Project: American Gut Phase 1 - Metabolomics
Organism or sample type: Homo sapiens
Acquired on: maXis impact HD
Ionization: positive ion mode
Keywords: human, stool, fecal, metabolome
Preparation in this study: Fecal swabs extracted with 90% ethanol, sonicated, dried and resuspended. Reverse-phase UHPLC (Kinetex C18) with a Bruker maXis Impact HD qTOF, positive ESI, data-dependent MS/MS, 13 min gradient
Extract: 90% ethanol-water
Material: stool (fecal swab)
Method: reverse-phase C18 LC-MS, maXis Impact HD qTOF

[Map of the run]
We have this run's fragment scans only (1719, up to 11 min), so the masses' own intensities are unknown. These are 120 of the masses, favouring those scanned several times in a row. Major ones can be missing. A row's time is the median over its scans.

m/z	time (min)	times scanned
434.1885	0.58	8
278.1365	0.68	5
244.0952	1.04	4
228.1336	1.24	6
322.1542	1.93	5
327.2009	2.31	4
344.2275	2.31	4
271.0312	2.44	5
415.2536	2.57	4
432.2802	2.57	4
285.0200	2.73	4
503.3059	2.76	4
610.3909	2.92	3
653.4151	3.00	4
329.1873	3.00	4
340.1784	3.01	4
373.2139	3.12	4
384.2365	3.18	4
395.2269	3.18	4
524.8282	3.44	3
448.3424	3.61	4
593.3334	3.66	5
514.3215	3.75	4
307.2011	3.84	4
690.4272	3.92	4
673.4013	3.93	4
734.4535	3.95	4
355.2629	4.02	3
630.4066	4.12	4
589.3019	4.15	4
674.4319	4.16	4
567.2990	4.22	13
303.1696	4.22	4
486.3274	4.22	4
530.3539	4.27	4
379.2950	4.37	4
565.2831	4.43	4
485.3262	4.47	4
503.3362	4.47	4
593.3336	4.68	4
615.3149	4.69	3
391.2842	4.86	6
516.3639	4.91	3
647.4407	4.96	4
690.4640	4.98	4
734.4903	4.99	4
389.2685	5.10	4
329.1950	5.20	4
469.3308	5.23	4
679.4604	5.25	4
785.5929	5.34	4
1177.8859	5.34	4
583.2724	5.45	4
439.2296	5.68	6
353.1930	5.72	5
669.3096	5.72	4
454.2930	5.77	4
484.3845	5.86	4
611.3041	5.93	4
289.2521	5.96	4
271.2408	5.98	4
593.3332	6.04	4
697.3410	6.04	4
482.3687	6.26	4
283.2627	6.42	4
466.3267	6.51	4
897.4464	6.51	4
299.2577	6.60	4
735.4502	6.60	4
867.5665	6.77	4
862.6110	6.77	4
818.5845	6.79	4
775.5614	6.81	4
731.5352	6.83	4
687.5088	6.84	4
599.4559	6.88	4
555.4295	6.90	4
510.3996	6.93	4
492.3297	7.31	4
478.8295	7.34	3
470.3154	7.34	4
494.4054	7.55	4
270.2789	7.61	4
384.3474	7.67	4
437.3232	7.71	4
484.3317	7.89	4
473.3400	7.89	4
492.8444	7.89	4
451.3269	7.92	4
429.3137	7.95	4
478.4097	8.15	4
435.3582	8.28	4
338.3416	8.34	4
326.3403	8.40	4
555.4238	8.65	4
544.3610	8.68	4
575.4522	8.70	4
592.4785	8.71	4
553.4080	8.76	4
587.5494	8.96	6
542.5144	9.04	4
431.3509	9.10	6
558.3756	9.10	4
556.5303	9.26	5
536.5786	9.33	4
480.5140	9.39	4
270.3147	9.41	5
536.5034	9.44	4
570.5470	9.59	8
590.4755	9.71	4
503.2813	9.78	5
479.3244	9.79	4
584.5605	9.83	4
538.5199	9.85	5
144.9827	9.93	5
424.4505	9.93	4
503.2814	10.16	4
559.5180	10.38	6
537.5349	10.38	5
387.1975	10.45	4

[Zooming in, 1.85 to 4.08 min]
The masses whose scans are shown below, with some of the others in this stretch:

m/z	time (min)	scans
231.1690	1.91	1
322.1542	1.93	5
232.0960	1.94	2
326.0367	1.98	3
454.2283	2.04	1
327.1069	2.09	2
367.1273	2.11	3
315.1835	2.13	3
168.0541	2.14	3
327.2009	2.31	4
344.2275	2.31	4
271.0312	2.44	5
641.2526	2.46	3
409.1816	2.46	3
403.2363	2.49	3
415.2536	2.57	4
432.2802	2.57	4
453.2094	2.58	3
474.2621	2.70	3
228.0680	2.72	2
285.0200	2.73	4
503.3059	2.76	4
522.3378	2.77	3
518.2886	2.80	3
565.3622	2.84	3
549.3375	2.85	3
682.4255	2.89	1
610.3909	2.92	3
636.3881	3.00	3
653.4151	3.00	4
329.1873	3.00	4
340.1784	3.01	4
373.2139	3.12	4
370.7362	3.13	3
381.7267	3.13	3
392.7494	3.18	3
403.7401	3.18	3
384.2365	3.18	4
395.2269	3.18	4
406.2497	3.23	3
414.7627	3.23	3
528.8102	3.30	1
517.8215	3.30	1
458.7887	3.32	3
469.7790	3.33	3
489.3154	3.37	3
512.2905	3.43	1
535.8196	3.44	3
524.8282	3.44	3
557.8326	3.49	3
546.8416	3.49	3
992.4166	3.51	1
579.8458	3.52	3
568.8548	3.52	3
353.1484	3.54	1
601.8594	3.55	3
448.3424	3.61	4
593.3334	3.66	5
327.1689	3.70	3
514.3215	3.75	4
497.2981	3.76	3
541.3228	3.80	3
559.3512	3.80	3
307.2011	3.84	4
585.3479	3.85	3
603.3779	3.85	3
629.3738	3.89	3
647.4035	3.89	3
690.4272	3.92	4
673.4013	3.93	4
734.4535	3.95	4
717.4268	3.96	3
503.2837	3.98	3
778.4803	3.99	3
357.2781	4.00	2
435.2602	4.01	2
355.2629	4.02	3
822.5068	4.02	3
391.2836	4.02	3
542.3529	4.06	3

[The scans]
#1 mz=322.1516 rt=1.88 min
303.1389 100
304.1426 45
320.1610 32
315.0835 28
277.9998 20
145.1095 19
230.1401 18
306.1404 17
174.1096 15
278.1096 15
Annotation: Formula: undetermined. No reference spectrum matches.

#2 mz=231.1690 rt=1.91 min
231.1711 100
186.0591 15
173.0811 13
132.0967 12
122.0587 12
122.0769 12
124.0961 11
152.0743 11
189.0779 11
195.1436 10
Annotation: Composition C11H23N2O3+; not identified further. A better scan would help confirm this.

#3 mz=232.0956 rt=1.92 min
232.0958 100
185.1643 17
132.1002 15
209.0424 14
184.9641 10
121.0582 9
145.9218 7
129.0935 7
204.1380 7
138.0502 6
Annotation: Best ion formula, uncertain: C13H14NO3+. A better scan would help confirm this.

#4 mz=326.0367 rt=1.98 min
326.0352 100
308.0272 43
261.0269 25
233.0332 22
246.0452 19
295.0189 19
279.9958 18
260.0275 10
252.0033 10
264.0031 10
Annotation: Likely Urothion, CSc1c(C(O)CO)sc2nc3nc(N)[nH]c(=O)c3nc12 (C11H11N5O3S2, [M+H]+).

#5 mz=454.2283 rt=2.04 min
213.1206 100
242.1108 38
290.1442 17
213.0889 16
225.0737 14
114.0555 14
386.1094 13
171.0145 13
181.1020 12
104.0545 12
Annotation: C20H32N5O7+; most likely C20H31N5O7 as [M+H]+. No structure assigned. A better scan would help confirm this. (p = 0.72).
Chance of each structure for C20H31N5O7 [M+H]+: CC(=O)NC(C)C(=O)NC(CCC(N)=O)C(=O)N1CCCC1C(=O)N1CCCC1C(=O)O (in silico) (0.14); other (0.86)
Assigned peaks: 290.1442 = C10H20N5O5+ (loss of C10H12O2); 225.0737 = C9H11N3O4+•; 213.1206 = C8H15N5O2+•; 213.0889 = C12H11N3O+•; 171.0145 = C4H3N4O4+; 114.0555 = C5H8NO2+

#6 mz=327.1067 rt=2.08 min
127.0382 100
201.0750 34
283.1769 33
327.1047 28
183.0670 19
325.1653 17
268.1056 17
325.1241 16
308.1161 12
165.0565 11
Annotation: Best ion formula, uncertain: C15H19O8+.

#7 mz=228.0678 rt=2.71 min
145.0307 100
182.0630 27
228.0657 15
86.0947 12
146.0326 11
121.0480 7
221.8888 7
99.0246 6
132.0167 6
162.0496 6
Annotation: Best ion formula, uncertain: C10H14NO3S+. The call may need more than this one scan. (p = 0.71).
Assigned peaks: 228.0657 = C10H14NO3S+ (precursor); 182.0630 = C9H12NOS+ (loss of CH2O2); 145.0307 = C6H9O2S+ (loss of C4H5NO)

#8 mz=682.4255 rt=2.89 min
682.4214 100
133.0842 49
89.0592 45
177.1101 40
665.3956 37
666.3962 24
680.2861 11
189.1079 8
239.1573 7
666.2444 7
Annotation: Best ion formula, uncertain: C29H64NO16+. A better scan would help confirm this.

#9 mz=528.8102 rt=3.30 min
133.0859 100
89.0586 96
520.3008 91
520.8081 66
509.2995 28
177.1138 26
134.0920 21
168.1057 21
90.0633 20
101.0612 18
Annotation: Fragments with one fitting formula: 133.0859 C6H13O3+, 89.0586 C4H9O2+. Formula: undetermined. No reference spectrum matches.

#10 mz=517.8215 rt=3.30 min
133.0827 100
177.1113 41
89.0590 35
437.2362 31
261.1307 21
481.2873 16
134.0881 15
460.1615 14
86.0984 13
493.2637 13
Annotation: Fragments with one fitting formula: 89.0590 C4H9O2+. Formula: undetermined. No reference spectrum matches.

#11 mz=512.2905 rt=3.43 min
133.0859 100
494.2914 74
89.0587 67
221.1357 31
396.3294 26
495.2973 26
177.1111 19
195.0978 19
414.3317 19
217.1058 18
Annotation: Fragments with one fitting formula: 133.0859 C6H13O3+, 89.0587 C4H9O2+. Formula: undetermined. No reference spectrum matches.

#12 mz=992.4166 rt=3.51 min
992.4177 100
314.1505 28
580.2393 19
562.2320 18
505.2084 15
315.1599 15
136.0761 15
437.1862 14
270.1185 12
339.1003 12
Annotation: Fragments with one fitting formula: 136.0761 C8H10NO+. Formula: undetermined. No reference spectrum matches.

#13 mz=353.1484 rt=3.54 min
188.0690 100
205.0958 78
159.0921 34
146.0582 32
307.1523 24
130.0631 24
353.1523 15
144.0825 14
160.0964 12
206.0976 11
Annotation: Best ion formula, uncertain: C20H21N2O4+.

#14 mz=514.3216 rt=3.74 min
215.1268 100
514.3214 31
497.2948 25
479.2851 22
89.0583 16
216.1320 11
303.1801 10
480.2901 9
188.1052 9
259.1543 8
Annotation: C23H48NO11+; most likely C23H44O11 as [M+NH4]+. No structure assigned. (p = 0.93).
Chance of each structure for C23H44O11 [M+NH4]+: O=C(O)CCCCCCCC(=O)OCCOCCOCCOCCOCCOCCOCCO (in silico) (0.20); other (0.80)
Assigned peaks: 514.3214 = C23H48NO11+ (precursor); 497.2948 = C23H45O11+ (loss of NH3); 479.2851 = C23H43O10+ (loss of H2O + NH3); 259.1543 = C13H23O5+; 215.1268 = C11H19O4+

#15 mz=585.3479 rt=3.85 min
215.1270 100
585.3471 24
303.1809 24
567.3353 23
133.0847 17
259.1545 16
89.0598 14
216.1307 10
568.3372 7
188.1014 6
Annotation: C27H53O13+; most likely C27H52O13 as [M+H]+. No structure assigned. (p = 0.93).
Chance of each structure for C27H52O13 [M+H]+: O=C(O)CCCCCCCC(=O)OCCOCCOCCOCCOCCOCCOCCOCCOCCO (in silico) (0.17); O=C(CCCCCCCC(=O)OCCOCCOCCOCCOCCO)OCCOCCOCCOCCO (in silico) (0.04); other (0.79)
Assigned peaks: 585.3471 = C27H53O13+ (precursor); 567.3353 = C27H51O12+ (loss of H2O); 303.1809 = C15H27O6+; 259.1545 = C13H23O5+; 215.1270 = C11H19O4+; 133.0847 = C6H13O3+; 89.0598 = C4H9O2+

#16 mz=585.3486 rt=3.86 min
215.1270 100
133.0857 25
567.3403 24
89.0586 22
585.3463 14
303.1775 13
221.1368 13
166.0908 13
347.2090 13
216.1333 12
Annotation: C27H53O13+; most likely C27H52O13 as [M+H]+. No structure assigned. (p = 0.91).
Chance of each structure for C27H52O13 [M+H]+: O=C(O)CCCCCCCC(=O)OCCOCCOCCOCCOCCOCCOCCOCCOCCO (in silico) (0.17); O=C(CCCCCCCC(=O)OCCOCCOCCOCCOCCO)OCCOCCOCCOCCO (in silico) (0.04); other (0.79)
Assigned peaks: 585.3463 = C27H53O13+ (precursor); 221.1368 = C10H21O5+; 215.1270 = C11H19O4+; 133.0857 = C6H13O3+; 89.0586 = C4H9O2+

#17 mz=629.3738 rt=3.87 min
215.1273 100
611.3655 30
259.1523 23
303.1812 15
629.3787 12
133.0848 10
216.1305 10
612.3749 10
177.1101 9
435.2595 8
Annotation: C29H57O14+; most likely C29H56O14 as [M+H]+. No structure assigned. (p = 0.97).
Chance of each structure for C29H56O14 [M+H]+: O=C(O)CCCCCCCC(=O)OCCOCCOCCOCCOCCOCCOCCOCCOCCOCCO (in silico) (0.20); other (0.80)
Assigned peaks: 629.3787 = C29H57O14+ (precursor); 611.3655 = C29H55O13+ (loss of H2O); 435.2595 = C21H39O9+ (loss of C8H18O5); 303.1812 = C15H27O6+; 259.1523 = C13H23O5+; 215.1273 = C11H19O4+; 133.0848 = C6H13O3+

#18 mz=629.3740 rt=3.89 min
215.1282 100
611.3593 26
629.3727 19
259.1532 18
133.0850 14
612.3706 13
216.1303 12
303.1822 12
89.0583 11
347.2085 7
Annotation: C29H57O14+; most likely C29H56O14 as [M+H]+. No structure assigned. (p = 0.97).
Chance of each structure for C29H56O14 [M+H]+: O=C(O)CCCCCCCC(=O)OCCOCCOCCOCCOCCOCCOCCOCCOCCOCCO (in silico) (0.20); other (0.80)
Assigned peaks: 629.3727 = C29H57O14+ (precursor); 611.3593 = C29H55O13+ (loss of H2O); 259.1532 = C13H23O5+; 215.1282 = C11H19O4+; 133.0850 = C6H13O3+

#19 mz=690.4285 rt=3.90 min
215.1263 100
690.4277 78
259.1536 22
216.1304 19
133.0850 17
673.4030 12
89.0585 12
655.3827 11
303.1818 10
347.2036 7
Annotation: C31H64NO15+; most likely C31H60O15 as [M+NH4]+. No structure assigned. (p = 0.93).
Chance of each structure for C31H60O15 [M+NH4]+: O=C(O)CCCCCCCC(=O)OCCOCCOCCOCCOCCOCCOCCOCCOCCOCCOCCO (in silico) (0.19); other (0.81)
Assigned peaks: 690.4277 = C31H64NO15+ (precursor); 673.4030 = C31H61O15+ (loss of NH3); 347.2036 = C17H31O7+; 303.1818 = C18H25NO3+•; 259.1536 = C13H23O5+; 215.1263 = C11H19O4+; 133.0850 = C6H13O3+

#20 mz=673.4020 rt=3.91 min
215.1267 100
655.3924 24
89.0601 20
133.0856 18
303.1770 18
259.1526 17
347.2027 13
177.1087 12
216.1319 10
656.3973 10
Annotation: Appears at about the same time as scan 19, and together they fit one molecule, C31H60O15, as [M+NH4]+ there and [M+H]+ here. So this ion is probably C31H61O15+.
Chance of each structure for C31H60O15 [M+H]+: O=C(O)CCCCCCCC(=O)OCCOCCOCCOCCOCCOCCOCCOCCOCCOCCOCCO (in silico) (0.22); other (0.78)
Assigned peaks: 655.3924 = C31H59O14+ (loss of H2O); 259.1526 = C13H23O5+; 215.1267 = C11H19O4+; 133.0856 = C6H13O3+; 89.0601 = C4H9O2+

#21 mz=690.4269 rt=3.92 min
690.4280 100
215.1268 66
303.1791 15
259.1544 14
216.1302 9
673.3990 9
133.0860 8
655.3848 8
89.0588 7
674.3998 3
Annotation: C31H64NO15+; most likely C31H60O15 as [M+NH4]+. No structure assigned. (p = 0.93).
Chance of each structure for C31H60O15 [M+NH4]+: O=C(O)CCCCCCCC(=O)OCCOCCOCCOCCOCCOCCOCCOCCOCCOCCOCCO (in silico) (0.19); other (0.81)
Assigned peaks: 690.4280 = C31H64NO15+ (precursor); 673.3990 = C31H61O15+ (loss of NH3); 655.3848 = C31H59O14+ (loss of H2O + NH3); 303.1791 = C15H27O6+; 259.1544 = C13H23O5+; 215.1268 = C11H19O4+; 133.0860 = C6H13O3+; 89.0588 = C4H9O2+

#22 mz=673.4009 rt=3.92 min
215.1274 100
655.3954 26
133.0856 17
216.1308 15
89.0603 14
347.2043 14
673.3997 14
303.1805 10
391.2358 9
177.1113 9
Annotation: Elutes with scan 19, and the two masses fit one molecule, C31H60O15, as [M+NH4]+ there and [M+H]+ here. That would make the ion C31H61O15+.
Chance of each structure for C31H60O15 [M+H]+: O=C(O)CCCCCCCC(=O)OCCOCCOCCOCCOCCOCCOCCOCCOCCOCCOCCO (in silico) (0.22); other (0.78)
Assigned peaks: 673.3997 = C31H61O15+ (precursor); 347.2043 = C17H31O7+; 303.1805 = C15H27O6+; 215.1274 = C11H19O4+; 177.1113 = C8H17O4+; 133.0856 = C6H13O3+; 89.0603 = C4H9O2+

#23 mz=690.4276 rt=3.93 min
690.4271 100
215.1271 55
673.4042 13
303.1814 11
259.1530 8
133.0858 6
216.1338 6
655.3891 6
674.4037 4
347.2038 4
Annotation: C31H64NO15+; most likely C31H60O15 as [M+NH4]+. No structure assigned. (p = 0.93).
Chance of each structure for C31H60O15 [M+NH4]+: O=C(O)CCCCCCCC(=O)OCCOCCOCCOCCOCCOCCOCCOCCOCCOCCOCCO (in silico) (0.19); other (0.81)
Assigned peaks: 690.4271 = C31H64NO15+ (precursor); 655.3891 = C31H59O14+ (loss of H2O + NH3); 347.2038 = C17H31O7+; 303.1814 = C15H27O6+; 259.1530 = C13H23O5+; 215.1271 = C11H19O4+; 133.0858 = C6H13O3+

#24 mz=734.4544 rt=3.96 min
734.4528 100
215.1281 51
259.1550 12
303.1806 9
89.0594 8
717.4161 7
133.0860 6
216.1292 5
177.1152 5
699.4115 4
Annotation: C33H68NO16+; most likely C33H64O16 as [M+NH4]+. No structure assigned. (p = 0.92).
Chance of each structure for C33H64O16 [M+NH4]+: O=C(O)CCCCCCCC(=O)OCCOCCOCCOCCOCCOCCOCCOCCOCCOCCOCCOCCO (in silico) (0.19); other (0.81)
Assigned peaks: 734.4528 = C33H68NO16+ (precursor); 699.4115 = C33H63O15+ (loss of H2O + NH3); 303.1806 = C15H27O6+; 259.1550 = C13H23O5+; 215.1281 = C11H19O4+; 133.0860 = C6H13O3+; 89.0594 = C4H9O2+

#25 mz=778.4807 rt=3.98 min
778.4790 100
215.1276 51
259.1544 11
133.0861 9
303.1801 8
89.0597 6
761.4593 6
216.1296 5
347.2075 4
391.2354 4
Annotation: C35H72NO17+; most likely C35H68O17 as [M+NH4]+. No structure assigned. (p = 0.93).
Chance of each structure for C35H68O17 [M+NH4]+: O=C(O)CCCCCCCC(=O)OCCOCCOCCOCCOCCOCCOCCOCCOCCOCCOCCOCCOCCO (in silico) (0.22); other (0.78)
Assigned peaks: 778.4790 = C35H72NO17+ (precursor); 347.2075 = C17H31O7+; 303.1801 = C15H27O6+; 259.1544 = C13H23O5+; 215.1276 = C11H19O4+; 133.0861 = C6H13O3+; 89.0597 = C4H9O2+

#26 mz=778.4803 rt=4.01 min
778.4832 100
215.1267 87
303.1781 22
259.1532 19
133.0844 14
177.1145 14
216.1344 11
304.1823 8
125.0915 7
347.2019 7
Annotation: C35H72NO17+; most likely C35H68O17 as [M+NH4]+. No structure assigned. A better scan would help confirm this. (p = 0.91).
Chance of each structure for C35H68O17 [M+NH4]+: O=C(O)CCCCCCCC(=O)OCCOCCOCCOCCOCCOCCOCCOCCOCCOCCOCCOCCOCCO (in silico) (0.18); other (0.82)
Assigned peaks: 778.4832 = C35H72NO17+ (precursor); 347.2019 = C24H27O2+; 303.1781 = C15H27O6+; 259.1532 = C13H23O5+; 215.1267 = C11H19O4+; 177.1145 = C11H15NO+•

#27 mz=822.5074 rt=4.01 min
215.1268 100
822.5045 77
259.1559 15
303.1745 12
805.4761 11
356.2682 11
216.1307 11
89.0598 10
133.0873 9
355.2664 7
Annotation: C37H76NO18+; most likely C37H72O18 as [M+NH4]+. No structure assigned. (p = 0.87).
Chance of each structure for C37H72O18 [M+NH4]+: O=C(O)CCCCCCCC(=O)OCCOCCOCCOCCOCCOCCOCCOCCOCCOCCOCCOCCOCCOCCO (in silico) (0.19); other (0.81)
Assigned peaks: 822.5045 = C37H76NO18+ (precursor); 805.4761 = C37H73O18+ (loss of NH3); 356.2682 = C24H36O2+•; 303.1745 = C22H23O+; 259.1559 = C16H21NO2+•; 215.1268 = C11H19O4+; 89.0598 = C4H9O2+

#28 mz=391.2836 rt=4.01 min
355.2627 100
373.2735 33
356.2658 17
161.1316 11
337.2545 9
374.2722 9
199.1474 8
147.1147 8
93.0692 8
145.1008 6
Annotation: Composition C24H39O4+; not identified further. (p = 1.00). Class: Steroids and steroid derivatives.
Assigned peaks: 373.2735 = C24H37O3+ (loss of H2O); 355.2627 = C24H35O2+ (loss of 2 H2O); 199.1474 = C15H19+ (loss of C9H20O4); 161.1316 = C12H17+; 145.1008 = C11H13+; 93.0692 = C7H9+

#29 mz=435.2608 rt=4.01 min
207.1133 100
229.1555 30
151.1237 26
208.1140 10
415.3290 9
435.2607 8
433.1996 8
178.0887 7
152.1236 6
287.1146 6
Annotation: Best ion formula, uncertain: C22H35N4O5+. A better scan would help confirm this. (p = 0.72).
Assigned peaks: 435.2607 = C22H35N4O5+ (precursor); 229.1555 = C11H21N2O3+; 207.1133 = C11H15N2O2+

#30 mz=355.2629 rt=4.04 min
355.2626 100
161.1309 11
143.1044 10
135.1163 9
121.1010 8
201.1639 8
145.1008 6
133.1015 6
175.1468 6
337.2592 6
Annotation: Composition C24H35O2+; not identified further. May be an in-source fragment.

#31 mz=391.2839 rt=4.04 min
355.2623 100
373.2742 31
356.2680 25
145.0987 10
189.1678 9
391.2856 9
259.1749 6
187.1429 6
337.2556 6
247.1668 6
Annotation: Composition C24H39O4+; not identified further. A better scan would help confirm this. (p = 0.98).
Assigned peaks: 391.2856 = C24H39O4+ (precursor); 373.2742 = C24H37O3+ (loss of H2O); 355.2623 = C24H35O2+ (loss of 2 H2O)

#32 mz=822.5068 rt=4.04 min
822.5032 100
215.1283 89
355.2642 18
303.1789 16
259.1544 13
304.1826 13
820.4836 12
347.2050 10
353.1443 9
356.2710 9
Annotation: C37H76NO18+; most likely C37H72O18 as [M+NH4]+. No structure assigned. A better scan would help confirm this. (p = 0.86).
Chance of each structure for C37H72O18 [M+NH4]+: O=C(O)CCCCCCCC(=O)OCCOCCOCCOCCOCCOCCOCCOCCOCCOCCOCCOCCOCCOCCO (in silico) (0.16); other (0.84)
Assigned peaks: 822.5032 = C37H76NO18+ (precursor); 356.2710 = C24H36O2+•; 355.2642 = C24H35O2+; 353.1443 = C14H25O10+; 347.2050 = C17H31O7+; 304.1826 = C22H24O+•; 303.1789 = C15H27O6+; 259.1544 = C13H23O5+; 215.1283 = C11H19O4+

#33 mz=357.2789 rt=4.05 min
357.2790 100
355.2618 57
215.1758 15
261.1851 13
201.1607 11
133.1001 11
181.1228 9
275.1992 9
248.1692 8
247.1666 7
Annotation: Composition C24H37O2+; not identified further.

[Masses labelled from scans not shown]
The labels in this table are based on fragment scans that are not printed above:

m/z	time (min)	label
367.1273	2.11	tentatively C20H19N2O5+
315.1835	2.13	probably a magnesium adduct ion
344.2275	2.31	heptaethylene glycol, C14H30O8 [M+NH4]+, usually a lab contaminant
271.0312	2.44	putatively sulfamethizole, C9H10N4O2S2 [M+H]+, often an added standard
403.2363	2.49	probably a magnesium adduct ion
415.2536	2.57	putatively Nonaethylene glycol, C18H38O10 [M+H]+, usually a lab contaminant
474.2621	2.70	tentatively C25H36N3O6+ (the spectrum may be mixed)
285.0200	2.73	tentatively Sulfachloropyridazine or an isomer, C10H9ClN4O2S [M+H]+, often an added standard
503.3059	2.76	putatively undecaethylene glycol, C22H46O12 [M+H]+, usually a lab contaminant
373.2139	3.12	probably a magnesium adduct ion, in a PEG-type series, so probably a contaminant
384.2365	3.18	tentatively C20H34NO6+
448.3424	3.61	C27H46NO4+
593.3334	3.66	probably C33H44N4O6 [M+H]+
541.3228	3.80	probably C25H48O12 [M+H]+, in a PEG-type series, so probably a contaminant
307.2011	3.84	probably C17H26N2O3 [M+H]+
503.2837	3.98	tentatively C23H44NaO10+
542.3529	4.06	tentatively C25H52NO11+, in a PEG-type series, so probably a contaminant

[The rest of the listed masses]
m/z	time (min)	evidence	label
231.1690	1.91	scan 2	probably C11H23N2O3+
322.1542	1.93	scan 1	unknown
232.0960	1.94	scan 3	tentatively C13H14NO3+
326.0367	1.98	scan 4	likely Urothion, C11H11N5O3S2 [M+H]+
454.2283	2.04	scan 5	probably C20H31N5O7 [M+H]+
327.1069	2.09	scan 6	tentatively C15H19O8+
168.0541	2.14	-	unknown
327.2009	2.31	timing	probably [M+H]+ of the molecule that gives 344.2275 (heptaethylene glycol), usually a lab contaminant
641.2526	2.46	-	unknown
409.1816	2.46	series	probably an ethoxylated polymer, one of a series 44.026 Da apart in neutral mass
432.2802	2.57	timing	probably [M+NH4]+ of the molecule that gives 415.2536 (putatively Nonaethylene glycol), usually a lab contaminant
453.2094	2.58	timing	probably [M+K]+ of the molecule that gives 415.2536 (putatively Nonaethylene glycol), usually a lab contaminant
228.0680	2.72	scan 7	tentatively C10H14NO3S+
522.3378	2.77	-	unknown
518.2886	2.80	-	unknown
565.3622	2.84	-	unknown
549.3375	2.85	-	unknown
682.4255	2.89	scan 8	tentatively C29H64NO16+
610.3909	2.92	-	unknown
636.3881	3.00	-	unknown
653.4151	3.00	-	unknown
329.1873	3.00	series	probably an ethoxylated polymer, one of a series 44.026 Da apart in neutral mass
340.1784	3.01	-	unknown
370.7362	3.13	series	probably an ethoxylated polymer, one of a series 44.026 Da apart in neutral mass
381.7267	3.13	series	probably an ethoxylated polymer, one of a series 44.026 Da apart in neutral mass
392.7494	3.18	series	probably an ethoxylated polymer, one of a series 44.026 Da apart in neutral mass
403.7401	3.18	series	probably an ethoxylated polymer, one of a series 44.026 Da apart in neutral mass
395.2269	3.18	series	probably an ethoxylated polymer, one of a series 44.026 Da apart in neutral mass
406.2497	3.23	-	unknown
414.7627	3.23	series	probably an ethoxylated polymer, one of a series 44.026 Da apart in neutral mass
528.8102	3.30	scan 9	unknown
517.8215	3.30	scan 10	unknown
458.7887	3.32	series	probably an ethoxylated polymer, one of a series 44.026 Da apart in neutral mass
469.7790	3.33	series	probably an ethoxylated polymer, one of a series 44.026 Da apart in neutral mass
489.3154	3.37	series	probably an ethoxylated polymer, one of a series 44.026 Da apart in neutral mass
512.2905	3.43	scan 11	unknown
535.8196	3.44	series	probably an ethoxylated polymer, one of a series 44.026 Da apart in neutral mass
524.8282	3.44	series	probably an ethoxylated polymer, one of a series 44.026 Da apart in neutral mass
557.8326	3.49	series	probably an ethoxylated polymer, one of a series 44.026 Da apart in neutral mass
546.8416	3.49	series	probably an ethoxylated polymer, one of a series 44.026 Da apart in neutral mass
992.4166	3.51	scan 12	unknown
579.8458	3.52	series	probably an ethoxylated polymer, one of a series 44.026 Da apart in neutral mass
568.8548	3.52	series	probably an ethoxylated polymer, one of a series 44.026 Da apart in neutral mass
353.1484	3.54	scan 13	tentatively C20H21N2O4+
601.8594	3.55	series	probably an ethoxylated polymer, one of a series 44.026 Da apart in neutral mass
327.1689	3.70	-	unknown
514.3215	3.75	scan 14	probably C23H44O11 [M+NH4]+
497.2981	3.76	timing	probably [M+H]+ of the molecule that gives 514.3215 (C23H44O11)
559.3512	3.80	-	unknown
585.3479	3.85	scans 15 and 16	probably C27H52O13 [M+H]+, in a PEG-type series, so probably a contaminant
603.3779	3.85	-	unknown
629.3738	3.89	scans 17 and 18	probably C29H56O14 [M+H]+, in a PEG-type series, so probably a contaminant
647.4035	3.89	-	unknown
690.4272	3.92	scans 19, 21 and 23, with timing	probably [M+NH4]+ of the molecule that gives 673.4013 (C31H60O15), in a PEG-type series, so probably a contaminant
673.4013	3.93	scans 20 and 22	probably C31H60O15 [M+H]+, in a PEG-type series, so probably a contaminant
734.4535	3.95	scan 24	probably C33H64O16 [M+NH4]+, in a PEG-type series, so probably a contaminant
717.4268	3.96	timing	probably [M+H]+ of the molecule that gives 734.4535 (C33H64O16), in a PEG-type series, so probably a contaminant
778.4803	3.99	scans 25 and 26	probably C35H68O17 [M+NH4]+, in a PEG-type series, so probably a contaminant
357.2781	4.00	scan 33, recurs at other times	probably C24H37O2+ (perhaps background, or a peak's tail)
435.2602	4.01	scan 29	tentatively C22H35N4O5+
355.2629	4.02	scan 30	probably C24H35O2+
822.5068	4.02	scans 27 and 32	probably C37H72O18 [M+NH4]+, in a PEG-type series, so probably a contaminant
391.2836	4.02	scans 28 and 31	C24H39O4+

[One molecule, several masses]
- At 2.31 min, 2 masses probably come from one molecule, heptaethylene glycol (C14H30O8), usually a lab contaminant: 344.2275 [M+NH4]+ and 327.2009 [M+H]+.
- At 2.57 min, 3 masses probably come from one molecule, putatively Nonaethylene glycol (C18H38O10), usually a lab contaminant: 415.2536 [M+H]+, 432.2802 [M+NH4]+ and 453.2094 [M+K]+.
- At 3.75 min, 2 masses probably come from one molecule, C23H44O11: 514.3215 [M+NH4]+ and 497.2981 [M+H]+.
- At 3.93 min, 2 masses probably come from one molecule, C31H60O15, in a PEG-type series, so probably a contaminant: 673.4013 [M+H]+ and 690.4272 [M+NH4]+.
- At 3.95 min, 2 masses probably come from one molecule, C33H64O16, in a PEG-type series, so probably a contaminant: 734.4535 [M+NH4]+ and 717.4268 [M+H]+.